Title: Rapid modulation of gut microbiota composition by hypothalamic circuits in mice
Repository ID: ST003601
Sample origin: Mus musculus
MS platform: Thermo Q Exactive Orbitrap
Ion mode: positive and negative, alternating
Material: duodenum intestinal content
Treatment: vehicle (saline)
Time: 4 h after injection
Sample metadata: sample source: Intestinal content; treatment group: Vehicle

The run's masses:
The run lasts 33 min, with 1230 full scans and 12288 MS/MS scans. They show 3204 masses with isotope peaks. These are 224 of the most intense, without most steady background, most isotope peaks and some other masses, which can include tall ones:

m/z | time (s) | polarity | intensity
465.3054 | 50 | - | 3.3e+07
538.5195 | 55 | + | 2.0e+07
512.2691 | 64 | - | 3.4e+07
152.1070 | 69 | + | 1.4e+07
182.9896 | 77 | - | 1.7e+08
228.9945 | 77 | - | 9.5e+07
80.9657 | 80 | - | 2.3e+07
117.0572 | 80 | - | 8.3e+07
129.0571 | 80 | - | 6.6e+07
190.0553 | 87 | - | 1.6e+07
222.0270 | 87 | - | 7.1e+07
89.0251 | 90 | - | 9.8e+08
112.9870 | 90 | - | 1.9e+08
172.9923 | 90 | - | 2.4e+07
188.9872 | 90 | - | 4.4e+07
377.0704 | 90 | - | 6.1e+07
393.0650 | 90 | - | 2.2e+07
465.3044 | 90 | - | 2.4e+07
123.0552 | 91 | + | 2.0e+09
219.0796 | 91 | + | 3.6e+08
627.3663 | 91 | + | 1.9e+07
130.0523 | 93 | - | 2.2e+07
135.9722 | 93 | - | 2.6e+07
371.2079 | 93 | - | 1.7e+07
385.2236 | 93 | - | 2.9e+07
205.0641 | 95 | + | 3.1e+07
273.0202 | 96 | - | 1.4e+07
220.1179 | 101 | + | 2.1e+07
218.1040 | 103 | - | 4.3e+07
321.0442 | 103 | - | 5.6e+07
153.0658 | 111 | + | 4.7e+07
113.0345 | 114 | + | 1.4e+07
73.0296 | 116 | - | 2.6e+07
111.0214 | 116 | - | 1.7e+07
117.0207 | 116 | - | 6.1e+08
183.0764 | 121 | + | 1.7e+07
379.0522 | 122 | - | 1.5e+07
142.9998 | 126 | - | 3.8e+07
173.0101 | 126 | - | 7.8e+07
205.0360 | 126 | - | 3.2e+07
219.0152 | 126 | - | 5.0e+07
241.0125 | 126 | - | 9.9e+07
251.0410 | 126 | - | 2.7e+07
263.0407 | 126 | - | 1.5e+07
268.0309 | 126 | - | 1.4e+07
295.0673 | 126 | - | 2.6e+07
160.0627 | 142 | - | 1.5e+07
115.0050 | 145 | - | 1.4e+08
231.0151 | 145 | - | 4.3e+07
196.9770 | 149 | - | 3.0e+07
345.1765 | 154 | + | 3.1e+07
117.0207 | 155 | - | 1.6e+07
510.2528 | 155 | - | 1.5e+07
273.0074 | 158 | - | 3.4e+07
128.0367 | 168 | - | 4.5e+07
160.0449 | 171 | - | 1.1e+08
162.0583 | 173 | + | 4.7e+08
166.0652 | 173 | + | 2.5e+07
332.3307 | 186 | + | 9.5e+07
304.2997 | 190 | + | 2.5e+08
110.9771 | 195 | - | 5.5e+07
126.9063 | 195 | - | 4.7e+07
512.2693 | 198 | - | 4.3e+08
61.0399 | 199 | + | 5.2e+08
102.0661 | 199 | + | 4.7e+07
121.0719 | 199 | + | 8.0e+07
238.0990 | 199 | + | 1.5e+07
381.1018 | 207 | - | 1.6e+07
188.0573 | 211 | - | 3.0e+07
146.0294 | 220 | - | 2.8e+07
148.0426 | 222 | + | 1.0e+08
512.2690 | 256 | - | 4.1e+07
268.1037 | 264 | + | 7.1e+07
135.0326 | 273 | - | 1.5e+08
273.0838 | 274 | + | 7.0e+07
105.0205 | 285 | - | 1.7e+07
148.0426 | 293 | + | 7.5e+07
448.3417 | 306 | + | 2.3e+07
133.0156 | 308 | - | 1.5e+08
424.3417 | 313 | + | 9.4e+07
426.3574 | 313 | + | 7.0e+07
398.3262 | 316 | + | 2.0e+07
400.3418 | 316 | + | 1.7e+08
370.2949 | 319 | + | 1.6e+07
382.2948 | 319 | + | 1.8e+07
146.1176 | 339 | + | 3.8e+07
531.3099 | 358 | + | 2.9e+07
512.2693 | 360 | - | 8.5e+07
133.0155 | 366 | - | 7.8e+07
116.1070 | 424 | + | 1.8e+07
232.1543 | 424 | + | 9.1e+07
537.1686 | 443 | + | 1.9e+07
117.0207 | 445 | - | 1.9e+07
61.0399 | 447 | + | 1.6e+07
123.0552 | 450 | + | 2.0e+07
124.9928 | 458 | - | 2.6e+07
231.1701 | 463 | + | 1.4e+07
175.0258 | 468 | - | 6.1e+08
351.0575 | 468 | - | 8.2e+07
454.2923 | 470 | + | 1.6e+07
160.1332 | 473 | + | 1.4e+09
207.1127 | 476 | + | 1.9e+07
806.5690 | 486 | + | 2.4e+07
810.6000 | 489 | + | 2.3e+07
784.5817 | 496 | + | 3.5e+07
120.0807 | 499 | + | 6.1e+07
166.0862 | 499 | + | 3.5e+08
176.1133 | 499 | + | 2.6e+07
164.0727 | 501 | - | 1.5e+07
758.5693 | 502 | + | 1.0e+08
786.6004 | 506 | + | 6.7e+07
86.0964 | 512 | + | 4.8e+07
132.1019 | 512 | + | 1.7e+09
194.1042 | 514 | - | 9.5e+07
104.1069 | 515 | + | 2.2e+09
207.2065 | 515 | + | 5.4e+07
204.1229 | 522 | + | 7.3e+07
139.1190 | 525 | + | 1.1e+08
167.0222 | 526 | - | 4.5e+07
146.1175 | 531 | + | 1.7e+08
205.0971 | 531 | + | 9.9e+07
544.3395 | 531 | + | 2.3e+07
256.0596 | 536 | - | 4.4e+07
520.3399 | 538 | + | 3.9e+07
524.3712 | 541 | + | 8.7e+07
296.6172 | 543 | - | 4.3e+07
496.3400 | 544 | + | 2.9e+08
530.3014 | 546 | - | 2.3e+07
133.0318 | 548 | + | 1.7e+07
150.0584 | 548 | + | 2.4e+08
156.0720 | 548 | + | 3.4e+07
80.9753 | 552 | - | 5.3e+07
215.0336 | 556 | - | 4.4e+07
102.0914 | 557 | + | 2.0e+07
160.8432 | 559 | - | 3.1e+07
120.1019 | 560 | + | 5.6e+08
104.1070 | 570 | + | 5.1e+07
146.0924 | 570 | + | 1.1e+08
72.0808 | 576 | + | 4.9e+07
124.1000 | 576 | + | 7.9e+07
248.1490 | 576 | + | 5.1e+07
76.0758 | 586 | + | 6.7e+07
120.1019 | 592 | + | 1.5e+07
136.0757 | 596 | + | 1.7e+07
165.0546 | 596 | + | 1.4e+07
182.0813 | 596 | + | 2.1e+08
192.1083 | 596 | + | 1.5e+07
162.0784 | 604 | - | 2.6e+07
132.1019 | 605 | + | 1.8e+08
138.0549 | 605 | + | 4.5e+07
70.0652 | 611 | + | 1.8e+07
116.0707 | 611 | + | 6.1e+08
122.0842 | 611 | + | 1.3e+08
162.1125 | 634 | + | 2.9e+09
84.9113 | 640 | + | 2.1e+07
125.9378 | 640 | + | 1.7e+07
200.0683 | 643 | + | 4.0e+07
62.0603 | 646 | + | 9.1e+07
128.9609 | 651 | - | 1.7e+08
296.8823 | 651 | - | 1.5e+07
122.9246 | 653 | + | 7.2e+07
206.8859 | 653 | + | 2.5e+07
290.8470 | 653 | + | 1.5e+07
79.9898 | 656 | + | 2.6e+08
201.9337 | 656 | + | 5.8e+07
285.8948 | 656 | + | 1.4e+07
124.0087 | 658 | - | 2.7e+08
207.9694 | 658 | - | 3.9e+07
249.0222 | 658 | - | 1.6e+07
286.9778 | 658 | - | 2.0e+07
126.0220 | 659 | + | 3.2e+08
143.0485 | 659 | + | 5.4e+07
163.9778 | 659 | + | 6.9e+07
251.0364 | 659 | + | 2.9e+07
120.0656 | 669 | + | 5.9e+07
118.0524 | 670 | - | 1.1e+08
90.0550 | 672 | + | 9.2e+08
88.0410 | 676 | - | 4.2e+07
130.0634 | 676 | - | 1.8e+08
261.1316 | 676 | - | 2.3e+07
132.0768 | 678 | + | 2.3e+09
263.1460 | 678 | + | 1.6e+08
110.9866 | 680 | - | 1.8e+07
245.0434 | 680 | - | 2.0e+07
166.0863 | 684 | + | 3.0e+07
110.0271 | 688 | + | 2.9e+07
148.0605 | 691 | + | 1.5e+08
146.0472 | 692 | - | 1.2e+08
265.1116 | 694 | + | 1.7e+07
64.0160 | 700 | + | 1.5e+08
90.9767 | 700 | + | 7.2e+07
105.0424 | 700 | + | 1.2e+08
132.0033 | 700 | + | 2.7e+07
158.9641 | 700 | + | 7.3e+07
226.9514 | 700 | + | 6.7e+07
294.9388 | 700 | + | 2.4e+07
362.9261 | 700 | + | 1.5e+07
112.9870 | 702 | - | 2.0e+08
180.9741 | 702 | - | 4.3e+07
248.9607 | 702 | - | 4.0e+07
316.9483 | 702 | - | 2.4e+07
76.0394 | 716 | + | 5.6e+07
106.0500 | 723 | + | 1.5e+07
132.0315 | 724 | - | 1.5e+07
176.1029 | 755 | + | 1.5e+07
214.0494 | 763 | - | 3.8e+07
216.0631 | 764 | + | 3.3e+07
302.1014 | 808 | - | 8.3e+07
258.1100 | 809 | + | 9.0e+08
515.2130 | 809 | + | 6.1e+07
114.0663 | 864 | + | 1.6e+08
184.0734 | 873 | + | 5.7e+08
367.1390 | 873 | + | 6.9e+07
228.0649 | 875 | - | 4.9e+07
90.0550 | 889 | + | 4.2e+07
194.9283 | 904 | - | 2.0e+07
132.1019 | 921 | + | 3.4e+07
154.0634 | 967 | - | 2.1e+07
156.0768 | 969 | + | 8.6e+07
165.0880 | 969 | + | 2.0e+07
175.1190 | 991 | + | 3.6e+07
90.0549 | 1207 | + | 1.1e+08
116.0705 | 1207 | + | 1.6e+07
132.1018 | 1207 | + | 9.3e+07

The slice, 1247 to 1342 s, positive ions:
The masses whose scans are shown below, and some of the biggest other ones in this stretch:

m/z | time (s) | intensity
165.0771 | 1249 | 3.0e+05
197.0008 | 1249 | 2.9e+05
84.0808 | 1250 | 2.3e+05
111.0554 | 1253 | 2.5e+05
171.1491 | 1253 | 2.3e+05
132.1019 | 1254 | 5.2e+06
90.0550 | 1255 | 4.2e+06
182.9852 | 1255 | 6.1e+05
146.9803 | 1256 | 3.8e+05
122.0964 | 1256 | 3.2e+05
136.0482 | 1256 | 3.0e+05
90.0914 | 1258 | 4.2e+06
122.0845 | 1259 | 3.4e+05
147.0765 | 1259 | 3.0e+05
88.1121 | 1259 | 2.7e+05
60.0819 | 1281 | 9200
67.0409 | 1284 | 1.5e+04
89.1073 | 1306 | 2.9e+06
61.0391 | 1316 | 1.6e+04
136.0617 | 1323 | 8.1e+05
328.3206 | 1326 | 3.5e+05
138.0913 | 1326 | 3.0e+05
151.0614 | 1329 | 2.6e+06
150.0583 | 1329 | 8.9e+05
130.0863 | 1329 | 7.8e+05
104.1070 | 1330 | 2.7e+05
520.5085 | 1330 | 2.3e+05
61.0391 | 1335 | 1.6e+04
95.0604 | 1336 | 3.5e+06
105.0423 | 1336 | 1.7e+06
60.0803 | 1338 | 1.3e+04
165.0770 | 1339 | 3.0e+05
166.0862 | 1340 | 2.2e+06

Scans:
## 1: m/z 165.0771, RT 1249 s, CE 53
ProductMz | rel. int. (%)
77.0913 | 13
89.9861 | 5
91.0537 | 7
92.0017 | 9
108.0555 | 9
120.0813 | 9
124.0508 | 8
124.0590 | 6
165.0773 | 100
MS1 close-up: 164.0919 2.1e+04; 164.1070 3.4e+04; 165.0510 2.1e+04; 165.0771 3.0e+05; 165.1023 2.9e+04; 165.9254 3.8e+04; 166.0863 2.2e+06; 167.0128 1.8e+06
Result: Ion formula C7H9N4O+; adduct and structure open. This scan alone may not settle the call.

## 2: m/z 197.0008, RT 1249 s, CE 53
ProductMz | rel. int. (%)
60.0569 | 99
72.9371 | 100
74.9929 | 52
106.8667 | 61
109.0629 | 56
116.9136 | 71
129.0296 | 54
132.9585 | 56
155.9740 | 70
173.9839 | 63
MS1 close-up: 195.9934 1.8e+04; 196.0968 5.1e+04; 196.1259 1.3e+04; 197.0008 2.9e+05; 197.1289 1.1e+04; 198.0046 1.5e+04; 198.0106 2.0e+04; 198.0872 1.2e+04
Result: Likely inorganic or metal-containing ion. Estimated probability 0.65.

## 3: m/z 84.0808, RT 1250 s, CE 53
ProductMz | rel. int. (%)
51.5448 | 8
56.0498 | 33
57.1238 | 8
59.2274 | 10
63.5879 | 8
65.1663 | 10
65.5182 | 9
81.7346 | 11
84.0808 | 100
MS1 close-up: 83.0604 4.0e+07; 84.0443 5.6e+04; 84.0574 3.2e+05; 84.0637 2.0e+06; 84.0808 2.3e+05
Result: Ion formula C5H10N+; adduct and structure open. This scan alone may not settle the call. The spectrum may be mixed.

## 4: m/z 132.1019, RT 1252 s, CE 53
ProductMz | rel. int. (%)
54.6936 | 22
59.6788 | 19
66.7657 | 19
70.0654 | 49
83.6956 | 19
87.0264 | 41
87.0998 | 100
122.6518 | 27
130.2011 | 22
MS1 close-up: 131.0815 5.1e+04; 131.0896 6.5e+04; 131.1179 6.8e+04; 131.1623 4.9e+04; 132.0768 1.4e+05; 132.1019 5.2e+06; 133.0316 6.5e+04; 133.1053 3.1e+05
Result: C6H14NO2+; most likely C6H13NO2 as [M+H]+. No structure assigned. Much of the strong signal is not assigned to this ion.

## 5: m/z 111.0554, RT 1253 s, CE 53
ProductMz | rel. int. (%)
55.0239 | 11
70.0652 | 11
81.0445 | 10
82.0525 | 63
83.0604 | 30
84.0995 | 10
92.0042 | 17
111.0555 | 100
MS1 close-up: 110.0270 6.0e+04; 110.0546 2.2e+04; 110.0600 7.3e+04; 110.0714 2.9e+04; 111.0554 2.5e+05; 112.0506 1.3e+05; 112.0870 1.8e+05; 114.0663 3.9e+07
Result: [M+H]+ of C5H6N2O, probably Imidazole-4-acetaldehyde, O=CCc1c[nH]cn1. Estimated probability 0.80. Class: Azoles.
Fragment ions: m/z 111.0555 precursor; m/z 83.0604 C4H7N2+; m/z 81.0445 C4H5N2+
Candidates for C5H6N2O [M+H]+, with the chance of each: 0.80 Imidazole-4-acetaldehyde, O=CCc1c[nH]cn1; 0.20 something else

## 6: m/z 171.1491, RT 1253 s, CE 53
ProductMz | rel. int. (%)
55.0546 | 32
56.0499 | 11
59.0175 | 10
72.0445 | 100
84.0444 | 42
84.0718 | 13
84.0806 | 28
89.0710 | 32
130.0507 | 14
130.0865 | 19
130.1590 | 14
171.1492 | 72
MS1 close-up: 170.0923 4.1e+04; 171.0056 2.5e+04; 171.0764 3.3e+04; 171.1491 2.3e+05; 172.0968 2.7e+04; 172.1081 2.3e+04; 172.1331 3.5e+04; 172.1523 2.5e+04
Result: [M+H]+ of C9H18N2O; best candidate, uncertain: 3-Cyclohexyl-1,1-dimethylurea, CN(C)C(=O)NC1CCCCC1. Estimated probability 0.61.
Fragment ions: m/z 171.1492 precursor; m/z 89.0710 C3H9N2O+; m/z 84.0806 C5H10N+; m/z 84.0444 C4H6NO+; m/z 72.0445 C3H6NO+; m/z 56.0499 C3H6N+; m/z 55.0546 C4H7+
Candidates for C9H18N2O [M+H]+, with the chance of each: 0.61 3-Cyclohexyl-1,1-dimethylurea, CN(C)C(=O)NC1CCCCC1; 0.10 N,N,4,4,6-pentamethyl-5,6-dihydro-1,3-oxazin-2-amine, CC1CC(C)(C)N=C(N(C)C)O1; 0.29 something else

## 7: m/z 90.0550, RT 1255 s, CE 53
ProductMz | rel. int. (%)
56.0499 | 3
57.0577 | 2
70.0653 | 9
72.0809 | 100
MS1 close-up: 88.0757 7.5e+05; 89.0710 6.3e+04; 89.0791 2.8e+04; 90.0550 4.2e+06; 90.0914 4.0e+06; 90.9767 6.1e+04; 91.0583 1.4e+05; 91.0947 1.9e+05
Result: Ion formula C3H8NO2+; adduct and structure open. Much of the strong signal is not assigned to this ion.

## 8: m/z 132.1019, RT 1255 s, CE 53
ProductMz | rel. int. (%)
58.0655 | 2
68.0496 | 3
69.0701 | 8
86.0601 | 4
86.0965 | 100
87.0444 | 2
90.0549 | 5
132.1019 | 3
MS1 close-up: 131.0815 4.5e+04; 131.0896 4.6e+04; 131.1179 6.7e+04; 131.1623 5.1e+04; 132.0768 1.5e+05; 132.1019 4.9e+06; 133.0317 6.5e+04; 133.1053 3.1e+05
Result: Tentatively Leucine, CC(C)CC(N)C(=O)O or a related isomer (C6H13NO2, [M+H]+). Estimated probability 0.54. Class: Carboxylic acids and derivatives.
Fragment ions: m/z 132.1019 precursor; m/z 90.0549 C3H8NO2+; m/z 86.0965 C5H12N+; m/z 86.0601 C4H8NO+; m/z 69.0701 C5H9+
Candidates for C6H13NO2 [M+H]+, with the chance of each: 0.27 Leucine, CC(C)CC(N)C(=O)O; 0.09 Isoleucine, CCC(C)C(N)C(=O)O; 0.64 something else

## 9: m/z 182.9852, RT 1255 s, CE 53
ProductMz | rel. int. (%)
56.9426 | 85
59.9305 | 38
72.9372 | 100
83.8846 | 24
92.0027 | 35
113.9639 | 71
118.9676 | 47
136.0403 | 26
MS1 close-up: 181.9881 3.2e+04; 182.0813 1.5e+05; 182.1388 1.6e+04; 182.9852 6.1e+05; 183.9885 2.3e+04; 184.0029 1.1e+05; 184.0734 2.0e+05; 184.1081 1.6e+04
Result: Likely inorganic or metal-containing ion. Estimated probability 0.80.

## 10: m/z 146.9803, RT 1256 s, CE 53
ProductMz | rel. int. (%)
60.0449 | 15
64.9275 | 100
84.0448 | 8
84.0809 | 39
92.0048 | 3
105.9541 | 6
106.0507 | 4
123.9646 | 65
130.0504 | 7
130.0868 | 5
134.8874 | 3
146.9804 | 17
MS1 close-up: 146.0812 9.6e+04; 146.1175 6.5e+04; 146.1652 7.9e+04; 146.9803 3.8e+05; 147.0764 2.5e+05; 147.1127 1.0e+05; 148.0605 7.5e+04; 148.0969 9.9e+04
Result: Likely inorganic or metal-containing ion. Estimated probability 0.80.

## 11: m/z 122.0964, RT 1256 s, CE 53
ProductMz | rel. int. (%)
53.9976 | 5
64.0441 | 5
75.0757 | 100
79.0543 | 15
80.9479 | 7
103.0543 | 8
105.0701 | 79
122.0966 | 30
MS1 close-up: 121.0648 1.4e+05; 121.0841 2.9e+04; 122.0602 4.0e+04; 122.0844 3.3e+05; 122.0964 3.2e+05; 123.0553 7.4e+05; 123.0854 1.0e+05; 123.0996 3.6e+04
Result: Ion formula C8H12N+; adduct and structure open. The spectrum may be mixed.

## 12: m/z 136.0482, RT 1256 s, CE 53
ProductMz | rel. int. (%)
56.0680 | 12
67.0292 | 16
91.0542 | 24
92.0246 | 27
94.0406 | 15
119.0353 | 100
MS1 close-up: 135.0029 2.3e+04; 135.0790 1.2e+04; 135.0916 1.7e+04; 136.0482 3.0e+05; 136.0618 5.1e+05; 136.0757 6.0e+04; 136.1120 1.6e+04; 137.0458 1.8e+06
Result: Ion formula C4H7N3NaO+; adduct and structure open. Another ion of the same compound would help confirm this. The spectrum may be mixed.

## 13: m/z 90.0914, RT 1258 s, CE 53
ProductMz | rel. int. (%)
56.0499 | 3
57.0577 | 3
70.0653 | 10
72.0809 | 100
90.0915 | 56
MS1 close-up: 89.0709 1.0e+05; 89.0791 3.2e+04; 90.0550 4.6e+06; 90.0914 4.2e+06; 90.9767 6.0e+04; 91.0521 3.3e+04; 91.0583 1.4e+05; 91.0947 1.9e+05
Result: [M+H]+ of C4H11NO, probably Dimethylethanolamine, CN(C)CCO. Estimated probability 0.77. Class: Organonitrogen compounds. The spectrum may be mixed.
Fragment ions: m/z 90.0915 precursor; m/z 72.0809 C4H10N+
Candidates for C4H11NO [M+H]+, with the chance of each: 0.77 Dimethylethanolamine, CN(C)CCO; 0.23 something else

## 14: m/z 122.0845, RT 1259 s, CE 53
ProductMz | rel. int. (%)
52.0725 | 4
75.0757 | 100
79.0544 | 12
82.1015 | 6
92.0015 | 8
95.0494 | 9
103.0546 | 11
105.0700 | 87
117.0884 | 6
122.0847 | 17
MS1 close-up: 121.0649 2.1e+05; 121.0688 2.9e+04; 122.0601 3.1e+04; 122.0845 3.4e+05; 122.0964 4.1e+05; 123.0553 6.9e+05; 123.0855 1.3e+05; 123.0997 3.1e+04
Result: Small ions: 79.0544 C6H7+. The spectrum may be mixed.

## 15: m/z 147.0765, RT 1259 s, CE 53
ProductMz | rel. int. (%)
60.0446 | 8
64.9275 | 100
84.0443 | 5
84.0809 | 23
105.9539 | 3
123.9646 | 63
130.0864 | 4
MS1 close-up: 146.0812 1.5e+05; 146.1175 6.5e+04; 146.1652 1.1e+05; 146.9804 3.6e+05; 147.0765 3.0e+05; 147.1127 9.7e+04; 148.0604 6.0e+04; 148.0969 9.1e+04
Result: Ion formula C5H11N2O3+; adduct and structure open. Much of the strong signal is not assigned to this ion. The spectrum may be mixed.

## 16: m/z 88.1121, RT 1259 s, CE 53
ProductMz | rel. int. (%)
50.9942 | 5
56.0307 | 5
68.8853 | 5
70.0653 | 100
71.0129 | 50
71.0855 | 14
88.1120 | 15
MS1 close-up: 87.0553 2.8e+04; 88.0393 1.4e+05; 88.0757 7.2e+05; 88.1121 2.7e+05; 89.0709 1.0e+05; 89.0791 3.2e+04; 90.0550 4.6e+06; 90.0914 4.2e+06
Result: Ion formula C5H14N+; adduct and structure open. The spectrum may be mixed.

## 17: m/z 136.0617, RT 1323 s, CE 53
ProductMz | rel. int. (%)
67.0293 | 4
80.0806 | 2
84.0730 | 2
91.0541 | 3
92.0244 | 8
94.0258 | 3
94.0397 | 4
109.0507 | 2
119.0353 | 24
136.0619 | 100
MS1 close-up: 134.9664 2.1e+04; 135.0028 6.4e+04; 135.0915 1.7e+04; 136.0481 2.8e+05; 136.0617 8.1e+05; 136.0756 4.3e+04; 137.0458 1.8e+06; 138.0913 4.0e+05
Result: Ion formula C5H6N5+; adduct and structure open. Estimated probability 1.00. Class: Imidazopyrimidines.
Fragment ions: m/z 136.0619 precursor; m/z 119.0353 C5H3N4+; m/z 109.0507 C4H5N4+; m/z 94.0397 C4H4N3+; m/z 92.0244 C4H2N3+; m/z 67.0293 C3H3N2+

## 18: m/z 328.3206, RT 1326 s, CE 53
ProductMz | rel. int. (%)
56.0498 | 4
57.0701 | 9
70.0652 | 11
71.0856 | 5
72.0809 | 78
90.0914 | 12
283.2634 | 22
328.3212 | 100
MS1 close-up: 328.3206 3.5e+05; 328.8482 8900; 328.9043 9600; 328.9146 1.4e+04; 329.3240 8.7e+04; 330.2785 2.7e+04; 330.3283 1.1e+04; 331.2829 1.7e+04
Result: C20H42NO2+; most likely C20H41NO2 as [M+H]+. No structure assigned. Estimated probability 0.98. Class: Fatty Acyls.
Fragment ions: m/z 328.3212 precursor; m/z 283.2634 C18H35O2+; m/z 90.0914 C4H12NO+; m/z 72.0809 C4H10N+; m/z 71.0856 C5H11+; m/z 70.0652 C4H8N+; m/z 57.0701 C4H9+; m/z 56.0498 C3H6N+
Candidates for C20H41NO2 [M+H]+, with the chance of each: 0.16 2-(dimethylamino)ethyl hexadecanoate, CCCCCCCCCCCCCCCC(=O)OCCN(C)C; 0.09 1-(dimethylamino)ethyl hexadecanoate, CCCCCCCCCCCCCCCC(=O)OC(C)N(C)C; 0.75 something else

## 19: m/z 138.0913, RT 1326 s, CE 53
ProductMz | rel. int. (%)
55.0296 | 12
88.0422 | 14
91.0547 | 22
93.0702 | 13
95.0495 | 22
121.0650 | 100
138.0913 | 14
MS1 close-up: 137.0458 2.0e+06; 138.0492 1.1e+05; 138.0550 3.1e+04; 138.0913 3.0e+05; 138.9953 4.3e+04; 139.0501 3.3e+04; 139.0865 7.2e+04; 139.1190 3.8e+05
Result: Ion formula C8H12NO+; adduct and structure open. Estimated probability 1.00. Class: Benzene and substituted derivatives.
Fragment ions: m/z 138.0913 precursor; m/z 121.0650 C8H9O+; m/z 95.0495 C6H7O+; m/z 93.0702 C7H9+; m/z 91.0547 C7H7+

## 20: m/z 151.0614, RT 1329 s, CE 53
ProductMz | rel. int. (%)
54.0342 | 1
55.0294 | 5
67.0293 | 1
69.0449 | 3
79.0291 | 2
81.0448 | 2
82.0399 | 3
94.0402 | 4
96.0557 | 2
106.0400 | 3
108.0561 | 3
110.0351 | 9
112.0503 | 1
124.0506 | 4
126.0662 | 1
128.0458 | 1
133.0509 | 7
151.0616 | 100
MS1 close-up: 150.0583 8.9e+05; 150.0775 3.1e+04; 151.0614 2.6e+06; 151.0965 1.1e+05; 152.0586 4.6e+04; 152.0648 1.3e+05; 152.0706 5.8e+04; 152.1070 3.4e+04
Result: Ion formula C6H7N4O+; adduct and structure open. Estimated probability 1.00. Class: Imidazopyrimidines.
Fragment ions: m/z 151.0616 precursor; m/z 133.0509 C6H5N4+; m/z 124.0506 C5H6N3O+; m/z 112.0503 C4H6N3O+; m/z 110.0351 C4H4N3O+; m/z 108.0561 C5H6N3+; m/z 106.0400 C5H4N3+; m/z 96.0557 C4H6N3+; m/z 94.0402 C4H4N3+; m/z 82.0399 C3H4N3+; m/z 81.0448 C4H5N2+; m/z 79.0291 C4H3N2+; m/z 69.0449 C3H5N2+; m/z 67.0293 C3H3N2+; m/z 55.0294 C2H3N2+; m/z 54.0342 C3H4N+

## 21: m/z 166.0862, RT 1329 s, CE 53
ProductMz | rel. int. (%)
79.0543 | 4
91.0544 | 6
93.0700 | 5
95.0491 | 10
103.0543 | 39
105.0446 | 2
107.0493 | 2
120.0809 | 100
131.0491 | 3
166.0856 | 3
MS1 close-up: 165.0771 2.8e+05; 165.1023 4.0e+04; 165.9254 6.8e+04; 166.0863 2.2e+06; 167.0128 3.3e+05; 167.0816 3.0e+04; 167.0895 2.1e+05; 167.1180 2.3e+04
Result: Putatively Phenylalanine (C9H11NO2, [M+H]+): NC(Cc1ccccc1)C(=O)O.
Fragment ions: m/z 166.0856 precursor; m/z 120.0809 C8H10N+ phenylalanine immonium; m/z 107.0493 C7H7O+; m/z 103.0543 C8H7+; m/z 95.0491 C6H7O+; m/z 93.0700 C7H9+ from *Cc1ccccc1; m/z 91.0544 C7H7+ benzyl/tropylium; m/z 79.0543 C6H7+ from *c1ccccc1

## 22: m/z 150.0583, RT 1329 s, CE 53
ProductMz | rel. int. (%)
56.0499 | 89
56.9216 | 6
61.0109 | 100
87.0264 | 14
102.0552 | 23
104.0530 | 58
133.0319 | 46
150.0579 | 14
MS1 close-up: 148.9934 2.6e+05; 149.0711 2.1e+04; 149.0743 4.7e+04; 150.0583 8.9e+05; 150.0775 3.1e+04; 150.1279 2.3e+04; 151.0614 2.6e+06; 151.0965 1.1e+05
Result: Putatively Methionine (C5H11NO2S, [M+H]+): CSCCC(N)C(=O)O. Class: Organic acids and derivatives / Carboxylic acids and derivatives.
Fragment ions: m/z 150.0579 precursor; m/z 133.0319 C5H9O2S+; m/z 104.0530 C4H10NS+; m/z 102.0552 C4H8NO2+; m/z 87.0264 C4H7S+; m/z 61.0109 C2H5S+; m/z 56.0499 C3H6N+

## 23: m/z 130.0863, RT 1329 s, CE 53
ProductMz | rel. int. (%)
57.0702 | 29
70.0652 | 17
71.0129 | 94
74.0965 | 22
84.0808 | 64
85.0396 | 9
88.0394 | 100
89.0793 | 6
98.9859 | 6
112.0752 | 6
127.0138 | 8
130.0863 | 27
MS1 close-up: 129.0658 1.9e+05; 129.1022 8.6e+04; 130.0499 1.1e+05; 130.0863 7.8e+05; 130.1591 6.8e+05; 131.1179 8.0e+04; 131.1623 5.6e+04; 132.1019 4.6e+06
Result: C6H12NO2+; most likely C6H11NO2 as [M+H]+. No structure assigned. Estimated probability 0.96. Class: Carboxylic acids and derivatives.
Fragment ions: m/z 130.0863 precursor; m/z 112.0752 C6H10NO+; m/z 88.0394 C3H6NO2+; m/z 84.0808 C5H10N+; m/z 74.0965 C4H12N+; m/z 71.0129 C3H3O2+; m/z 70.0652 C4H8N+; m/z 57.0702 C4H9+
Candidates for C6H11NO2 [M+H]+, with the chance of each: 0.33 Pipecolic acid, O=C(O)C1CCCCN1; 0.04 2-iminohexanoic acid, CCCCC(=N)C(=O)O; 0.63 something else

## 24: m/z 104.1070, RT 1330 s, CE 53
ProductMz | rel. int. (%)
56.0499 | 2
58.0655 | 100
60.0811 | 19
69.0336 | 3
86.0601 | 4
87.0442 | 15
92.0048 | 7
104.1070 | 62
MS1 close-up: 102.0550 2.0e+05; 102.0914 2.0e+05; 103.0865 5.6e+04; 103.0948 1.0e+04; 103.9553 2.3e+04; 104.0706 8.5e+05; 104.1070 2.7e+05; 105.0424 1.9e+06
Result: Ion formula C5H14NO+; adduct and structure open. Estimated probability 1.00. Class: Organonitrogen compounds.
Fragment ions: m/z 104.1070 precursor; m/z 60.0811 C3H10N+; m/z 58.0655 C3H8N+

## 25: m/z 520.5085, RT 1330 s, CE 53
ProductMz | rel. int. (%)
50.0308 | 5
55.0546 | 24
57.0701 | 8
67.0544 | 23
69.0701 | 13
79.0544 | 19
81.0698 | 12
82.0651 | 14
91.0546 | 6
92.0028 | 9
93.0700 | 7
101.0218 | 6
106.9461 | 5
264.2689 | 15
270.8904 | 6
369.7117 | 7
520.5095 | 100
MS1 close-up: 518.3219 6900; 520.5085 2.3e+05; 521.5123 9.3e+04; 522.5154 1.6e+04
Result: Lipid: Cer 18:1;O2/16:0 (C34H67NO3, [M+H-H2O]+).
Fragment ions: m/z 520.5095 precursor; m/z 264.2689 C18H34N+; m/z 93.0700 C7H9+; m/z 91.0546 C7H7+; m/z 82.0651 C5H8N+; m/z 81.0698 C6H9+; m/z 79.0544 C6H7+; m/z 69.0701 C5H9+; m/z 67.0544 C5H7+; m/z 57.0701 C4H9+; m/z 55.0546 C4H7+

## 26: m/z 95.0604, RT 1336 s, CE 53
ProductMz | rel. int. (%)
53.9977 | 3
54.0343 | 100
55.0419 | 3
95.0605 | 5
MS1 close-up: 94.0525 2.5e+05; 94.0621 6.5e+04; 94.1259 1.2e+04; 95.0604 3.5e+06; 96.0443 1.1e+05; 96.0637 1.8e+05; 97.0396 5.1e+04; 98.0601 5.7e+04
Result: Ion formula C5H7N2+; adduct and structure open. Estimated probability 1.00.
Fragment ions: m/z 95.0605 precursor; m/z 54.0343 C3H4N+

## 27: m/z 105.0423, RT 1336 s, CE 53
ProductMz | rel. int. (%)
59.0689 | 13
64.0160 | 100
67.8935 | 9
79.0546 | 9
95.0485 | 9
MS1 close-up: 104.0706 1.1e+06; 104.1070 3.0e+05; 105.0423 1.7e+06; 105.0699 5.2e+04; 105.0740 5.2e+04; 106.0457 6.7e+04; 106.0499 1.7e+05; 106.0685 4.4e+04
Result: Ion formula C4H6N2Na+; adduct and structure open. Another ion of the same compound would help confirm this. Estimated probability 0.98.
Fragment ions: m/z 64.0160 C2H3NNa+

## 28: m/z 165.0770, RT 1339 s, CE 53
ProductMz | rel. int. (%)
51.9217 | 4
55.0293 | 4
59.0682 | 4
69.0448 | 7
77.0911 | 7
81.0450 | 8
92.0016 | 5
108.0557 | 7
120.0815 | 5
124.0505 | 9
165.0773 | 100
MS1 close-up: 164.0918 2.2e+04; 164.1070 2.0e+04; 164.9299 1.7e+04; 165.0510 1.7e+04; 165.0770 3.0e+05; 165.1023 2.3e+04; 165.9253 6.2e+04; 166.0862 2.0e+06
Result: Ion formula C7H9N4O+; adduct and structure open. Estimated probability 0.97.
Fragment ions: m/z 165.0773 precursor; m/z 124.0505 C5H6N3O+; m/z 108.0557 C5H6N3+; m/z 92.0016 C4N2O+•; m/z 81.0450 C4H5N2+; m/z 69.0448 C3H5N2+; m/z 55.0293 C2H3N2+

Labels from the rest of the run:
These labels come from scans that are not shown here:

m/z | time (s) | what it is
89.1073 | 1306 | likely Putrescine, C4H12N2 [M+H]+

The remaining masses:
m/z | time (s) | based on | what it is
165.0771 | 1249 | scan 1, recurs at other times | probably C7H9N4O+ (perhaps background, or a peak's tail)
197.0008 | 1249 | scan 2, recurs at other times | probably an inorganic or metal-containing ion (perhaps background, or a peak's tail)
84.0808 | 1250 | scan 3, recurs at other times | probably C5H10N+ (the spectrum may be mixed) (perhaps background, or a peak's tail)
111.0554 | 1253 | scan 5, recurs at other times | likely Imidazole-4-acetaldehyde, C5H6N2O [M+H]+ (perhaps background, or a peak's tail)
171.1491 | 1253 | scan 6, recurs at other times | tentatively 3-Cyclohexyl-1,1-dimethylurea, C9H18N2O [M+H]+ (perhaps background, or a peak's tail)
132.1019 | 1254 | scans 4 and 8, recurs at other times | tentatively Leucine or an isomer, C6H13NO2 [M+H]+ (perhaps background, or a peak's tail)
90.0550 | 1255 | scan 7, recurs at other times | probably C3H8NO2+ (the spectrum may be mixed) (perhaps background, or a peak's tail)
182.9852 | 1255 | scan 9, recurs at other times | probably an inorganic or metal-containing ion (perhaps background, or a peak's tail)
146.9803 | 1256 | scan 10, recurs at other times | probably an inorganic or metal-containing ion (perhaps background, or a peak's tail)
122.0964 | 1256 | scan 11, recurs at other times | probably C8H12N+ (the spectrum may be mixed) (perhaps background, or a peak's tail)
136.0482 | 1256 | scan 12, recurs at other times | probably C4H7N3NaO+ (the spectrum may be mixed) (perhaps background, or a peak's tail)
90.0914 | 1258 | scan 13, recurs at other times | likely Dimethylethanolamine, C4H11NO [M+H]+ (the spectrum may be mixed) (perhaps background, or a peak's tail)
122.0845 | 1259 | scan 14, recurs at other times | unassigned (perhaps background, or a peak's tail)
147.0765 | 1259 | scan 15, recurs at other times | probably C5H11N2O3+ (the spectrum may be mixed) (perhaps background, or a peak's tail)
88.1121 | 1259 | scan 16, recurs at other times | probably C5H14N+ (the spectrum may be mixed) (perhaps background, or a peak's tail)
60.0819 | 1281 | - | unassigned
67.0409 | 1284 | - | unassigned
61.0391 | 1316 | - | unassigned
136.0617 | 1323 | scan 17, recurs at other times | C5H6N5+ (perhaps background, or a peak's tail)
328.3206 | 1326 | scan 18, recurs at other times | probably C20H41NO2 [M+H]+ (perhaps background, or a peak's tail)
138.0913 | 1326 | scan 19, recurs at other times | C8H12NO+ (perhaps background, or a peak's tail)
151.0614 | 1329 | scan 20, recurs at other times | C6H7N4O+ (perhaps background, or a peak's tail)
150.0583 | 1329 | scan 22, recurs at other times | putatively Methionine, C5H11NO2S [M+H]+ (perhaps background, or a peak's tail)
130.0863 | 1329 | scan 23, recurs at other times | probably C6H11NO2 [M+H]+ (perhaps background, or a peak's tail)
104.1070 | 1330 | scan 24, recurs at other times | C5H14NO+ (perhaps background, or a peak's tail)
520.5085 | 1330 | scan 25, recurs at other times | Cer 18:1;O2/16:0, C34H67NO3 [M+H-H2O]+ (perhaps background, or a peak's tail)
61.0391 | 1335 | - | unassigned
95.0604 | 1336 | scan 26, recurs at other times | C5H7N2+ (perhaps background, or a peak's tail)
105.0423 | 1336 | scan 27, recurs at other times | probably C4H6N2Na+ (perhaps background, or a peak's tail)
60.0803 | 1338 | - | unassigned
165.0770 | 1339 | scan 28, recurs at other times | C7H9N4O+ (perhaps background, or a peak's tail)
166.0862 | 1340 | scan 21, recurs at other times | putatively Phenylalanine, C9H11NO2 [M+H]+ (perhaps background, or a peak's tail)